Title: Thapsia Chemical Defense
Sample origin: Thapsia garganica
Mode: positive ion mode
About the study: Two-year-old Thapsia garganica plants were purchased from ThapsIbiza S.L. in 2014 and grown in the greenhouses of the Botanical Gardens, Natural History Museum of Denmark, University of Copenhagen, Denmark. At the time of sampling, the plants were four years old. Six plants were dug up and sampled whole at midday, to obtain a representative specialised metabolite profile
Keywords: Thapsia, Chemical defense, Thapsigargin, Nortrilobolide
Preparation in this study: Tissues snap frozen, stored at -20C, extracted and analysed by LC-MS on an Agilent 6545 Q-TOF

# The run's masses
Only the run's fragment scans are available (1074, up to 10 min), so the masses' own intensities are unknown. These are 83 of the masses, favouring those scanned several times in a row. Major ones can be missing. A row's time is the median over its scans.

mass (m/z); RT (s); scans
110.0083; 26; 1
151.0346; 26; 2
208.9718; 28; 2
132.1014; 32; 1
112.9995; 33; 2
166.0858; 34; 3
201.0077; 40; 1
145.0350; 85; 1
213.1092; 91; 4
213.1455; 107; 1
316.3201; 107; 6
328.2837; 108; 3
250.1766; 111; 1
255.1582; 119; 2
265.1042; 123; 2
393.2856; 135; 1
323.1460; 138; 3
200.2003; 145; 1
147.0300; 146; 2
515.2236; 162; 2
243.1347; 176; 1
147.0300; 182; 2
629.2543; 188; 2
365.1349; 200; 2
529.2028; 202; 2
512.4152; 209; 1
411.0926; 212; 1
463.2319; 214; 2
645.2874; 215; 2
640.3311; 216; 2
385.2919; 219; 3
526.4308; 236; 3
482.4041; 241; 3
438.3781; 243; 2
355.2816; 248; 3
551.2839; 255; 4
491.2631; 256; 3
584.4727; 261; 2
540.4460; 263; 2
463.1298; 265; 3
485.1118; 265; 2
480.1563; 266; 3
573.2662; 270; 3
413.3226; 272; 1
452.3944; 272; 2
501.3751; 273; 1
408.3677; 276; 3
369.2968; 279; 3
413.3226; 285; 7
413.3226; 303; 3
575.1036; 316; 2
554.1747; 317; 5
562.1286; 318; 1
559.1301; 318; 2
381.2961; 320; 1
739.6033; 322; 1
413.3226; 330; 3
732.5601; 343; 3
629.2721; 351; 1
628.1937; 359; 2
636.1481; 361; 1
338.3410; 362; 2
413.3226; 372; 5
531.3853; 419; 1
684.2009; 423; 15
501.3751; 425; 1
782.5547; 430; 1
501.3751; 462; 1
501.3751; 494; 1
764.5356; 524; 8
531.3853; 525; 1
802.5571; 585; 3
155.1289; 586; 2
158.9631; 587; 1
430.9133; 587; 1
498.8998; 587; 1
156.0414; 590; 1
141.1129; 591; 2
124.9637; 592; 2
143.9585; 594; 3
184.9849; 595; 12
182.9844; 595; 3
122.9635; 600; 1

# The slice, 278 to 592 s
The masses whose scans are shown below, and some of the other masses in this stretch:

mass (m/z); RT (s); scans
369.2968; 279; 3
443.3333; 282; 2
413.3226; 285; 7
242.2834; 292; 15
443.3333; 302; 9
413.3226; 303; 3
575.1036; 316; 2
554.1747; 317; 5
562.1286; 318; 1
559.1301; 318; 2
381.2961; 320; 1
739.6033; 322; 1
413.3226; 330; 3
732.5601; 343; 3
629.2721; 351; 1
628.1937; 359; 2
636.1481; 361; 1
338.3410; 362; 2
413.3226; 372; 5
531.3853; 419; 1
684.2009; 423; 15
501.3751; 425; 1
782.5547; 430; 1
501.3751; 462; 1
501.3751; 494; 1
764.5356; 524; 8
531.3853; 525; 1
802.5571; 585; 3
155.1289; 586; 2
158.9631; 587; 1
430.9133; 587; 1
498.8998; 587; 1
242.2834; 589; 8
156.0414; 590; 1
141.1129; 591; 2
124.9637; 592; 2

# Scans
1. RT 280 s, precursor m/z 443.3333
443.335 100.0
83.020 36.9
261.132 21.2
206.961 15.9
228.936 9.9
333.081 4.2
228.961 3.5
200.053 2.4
Ion formula probably C23H48NaO6+. This scan alone may not settle the call.

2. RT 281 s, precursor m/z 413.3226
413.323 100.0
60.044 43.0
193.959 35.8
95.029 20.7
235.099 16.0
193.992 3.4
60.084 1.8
Ion formula probably C22H46NaO5+. This scan alone may not settle the call. Some main peaks are unassigned, so the spectrum may be mixed.

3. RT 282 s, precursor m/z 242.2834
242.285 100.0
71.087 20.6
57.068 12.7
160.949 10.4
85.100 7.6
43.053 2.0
Ion formula C16H36N+; adduct and structure open. This scan alone may not settle the call.

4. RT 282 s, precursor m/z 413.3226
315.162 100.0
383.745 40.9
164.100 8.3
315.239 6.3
Ion formula probably C22H46NaO5+. This scan alone may not settle the call. Some main peaks are unassigned, so the spectrum may be mixed.

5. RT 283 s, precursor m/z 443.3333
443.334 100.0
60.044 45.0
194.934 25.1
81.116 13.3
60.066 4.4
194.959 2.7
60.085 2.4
Ion formula probably C23H48NaO6+. This scan alone may not settle the call.

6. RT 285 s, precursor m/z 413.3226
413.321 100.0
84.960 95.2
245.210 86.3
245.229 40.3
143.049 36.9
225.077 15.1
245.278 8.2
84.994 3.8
Ion formula probably C22H46NaO5+. This scan alone may not settle the call.

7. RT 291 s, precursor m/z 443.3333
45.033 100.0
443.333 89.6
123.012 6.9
Ion formula probably C23H48NaO6+. This scan alone may not settle the call. (p = 0.80).
Possible structures for C23H48O6 [M+Na]+ (probability): 0.20 2-[2-[2-[2-(2-tridecoxyethoxy)ethoxy]ethoxy]ethoxy]ethanol, CCCCCCCCCCCCCOCCOCCOCCOCCOCCO | 0.03 CC(C)CCCCCCCCCCOCCOCCOCCOCCOCCO | 0.77 not listed
Peaks: 45.033 C2H5O+ | 443.333 C23H48NaO6+ (precursor)

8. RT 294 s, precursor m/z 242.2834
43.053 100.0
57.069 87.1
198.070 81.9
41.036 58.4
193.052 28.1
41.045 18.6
Ion formula C16H36N+; adduct and structure open. (p = 0.98). Likely class: Organonitrogen compounds. This scan alone may not settle the call.
Peaks: 43.053 C3H7+ | 57.069 C4H9+

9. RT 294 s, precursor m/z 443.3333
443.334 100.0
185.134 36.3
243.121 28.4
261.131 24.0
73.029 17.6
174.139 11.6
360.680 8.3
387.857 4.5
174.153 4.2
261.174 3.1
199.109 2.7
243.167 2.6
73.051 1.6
Ion formula probably C23H48NaO6+. This scan alone may not settle the call.

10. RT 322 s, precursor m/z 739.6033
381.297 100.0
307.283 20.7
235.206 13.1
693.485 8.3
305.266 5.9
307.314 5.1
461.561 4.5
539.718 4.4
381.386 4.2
Ion formula C42H84NaO8+; adduct and structure open. This scan alone may not settle the call. (p = 0.94).
Peaks: 235.206 C16H27O+ | 305.266 C17H37O4+

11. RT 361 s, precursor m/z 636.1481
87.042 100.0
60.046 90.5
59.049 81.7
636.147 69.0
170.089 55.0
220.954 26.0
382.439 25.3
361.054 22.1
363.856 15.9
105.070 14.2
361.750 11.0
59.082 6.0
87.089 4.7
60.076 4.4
Formula: undetermined. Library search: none.

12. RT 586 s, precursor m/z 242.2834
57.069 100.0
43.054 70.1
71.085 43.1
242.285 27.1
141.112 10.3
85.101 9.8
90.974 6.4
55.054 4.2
Ion formula C16H36N+; adduct and structure open. (p = 1.00). Likely class: Organonitrogen compounds.
Peaks: 43.054 C3H7+ | 55.054 C4H7+ | 57.069 C4H9+ | 71.085 C5H11+ | 85.101 C6H13+ | 242.285 C16H36N+ (precursor)

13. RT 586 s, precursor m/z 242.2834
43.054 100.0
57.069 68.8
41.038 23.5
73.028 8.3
Ion formula C16H36N+; adduct and structure open. (p = 1.00). Likely class: Organonitrogen compounds.
Peaks: 41.038 C3H5+ | 43.054 C3H7+ | 57.069 C4H9+

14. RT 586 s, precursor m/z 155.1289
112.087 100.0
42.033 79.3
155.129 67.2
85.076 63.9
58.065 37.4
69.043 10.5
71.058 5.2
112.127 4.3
Ion C7H15N4+, likely [M+H]+ of C7H14N4; structure open. (p = 0.96).
Possible structures for C7H14N4 [M+H]+ (probability): 0.26 1,3,6,8-tetrazatricyclo[4.3.1.13,8]undecane, C1CN2CN3CN1CN(C2)C3 | 0.09 2-methyl-1,3,5,7-tetrazatricyclo[3.3.1.13,7]decane, CC1N2CN3CN(C2)CN1C3 | 0.04 CN1CN2CC(=N)CN(C1)C2 (in silico) | 0.61 not listed
Peaks: 42.033 C2H4N+ | 58.065 C3H8N+ | 85.076 C4H9N2+ | 112.087 C5H10N3+ | 155.129 C7H15N4+ (precursor)

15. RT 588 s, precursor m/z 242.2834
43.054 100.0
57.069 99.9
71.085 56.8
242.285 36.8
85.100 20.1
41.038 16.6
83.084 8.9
Ion formula C16H36N+; adduct and structure open. (p = 1.00). Likely class: Organonitrogen compounds.
Peaks: 41.038 C3H5+ | 43.054 C3H7+ | 57.069 C4H9+ | 71.085 C5H11+ | 85.100 C6H13+ | 242.285 C16H36N+ (precursor)

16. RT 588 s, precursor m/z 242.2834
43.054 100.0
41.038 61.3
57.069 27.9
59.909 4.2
Ion formula C16H36N+; adduct and structure open. (p = 1.00). Likely class: Organonitrogen compounds.
Peaks: 41.038 C3H5+ | 43.054 C3H7+ | 57.069 C4H9+

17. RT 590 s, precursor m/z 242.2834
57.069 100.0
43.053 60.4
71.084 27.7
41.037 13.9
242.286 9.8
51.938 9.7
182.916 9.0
Ion formula C16H36N+; adduct and structure open. (p = 1.00). Likely class: Organonitrogen compounds.
Peaks: 43.053 C3H7+ | 57.069 C4H9+ | 71.084 C5H11+ | 242.286 C16H36N+ (precursor)

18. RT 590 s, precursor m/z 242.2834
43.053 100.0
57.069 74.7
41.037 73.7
Ion formula C16H36N+; adduct and structure open. (p = 1.00). Likely class: Organonitrogen compounds.
Peaks: 43.053 C3H7+ | 57.069 C4H9+

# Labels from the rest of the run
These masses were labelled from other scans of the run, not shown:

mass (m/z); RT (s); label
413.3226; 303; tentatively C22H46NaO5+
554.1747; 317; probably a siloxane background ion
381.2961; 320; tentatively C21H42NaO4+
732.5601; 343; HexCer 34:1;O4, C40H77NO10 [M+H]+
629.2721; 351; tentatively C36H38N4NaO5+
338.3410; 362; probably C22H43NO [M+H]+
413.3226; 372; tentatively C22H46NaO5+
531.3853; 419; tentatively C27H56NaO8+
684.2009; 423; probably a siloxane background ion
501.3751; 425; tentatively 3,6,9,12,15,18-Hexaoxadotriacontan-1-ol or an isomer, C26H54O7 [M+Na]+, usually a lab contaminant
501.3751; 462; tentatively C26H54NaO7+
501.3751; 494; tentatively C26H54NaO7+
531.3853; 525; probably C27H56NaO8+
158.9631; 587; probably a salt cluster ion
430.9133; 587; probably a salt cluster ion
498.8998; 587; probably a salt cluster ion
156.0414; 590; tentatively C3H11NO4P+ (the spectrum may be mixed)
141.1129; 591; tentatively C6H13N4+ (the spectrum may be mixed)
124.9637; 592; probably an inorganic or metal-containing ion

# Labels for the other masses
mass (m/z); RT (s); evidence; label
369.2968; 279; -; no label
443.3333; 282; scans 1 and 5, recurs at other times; tentatively C23H48NaO6+ (perhaps background, or a peak's tail)
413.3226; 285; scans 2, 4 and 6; tentatively C22H46NaO5+ (the spectrum may be mixed)
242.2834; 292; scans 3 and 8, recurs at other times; probably C16H36N+ (perhaps background, or a peak's tail)
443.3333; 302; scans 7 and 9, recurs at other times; tentatively C23H48NaO6+ (perhaps background, or a peak's tail)
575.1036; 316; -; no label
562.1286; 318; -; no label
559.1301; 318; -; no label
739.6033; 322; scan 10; probably C42H84NaO8+
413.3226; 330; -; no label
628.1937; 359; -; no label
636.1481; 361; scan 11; no label
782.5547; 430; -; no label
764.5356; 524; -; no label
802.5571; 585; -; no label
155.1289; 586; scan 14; probably C7H14N4 [M+H]+
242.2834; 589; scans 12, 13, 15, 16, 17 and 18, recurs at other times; C16H36N+ (perhaps background, or a peak's tail)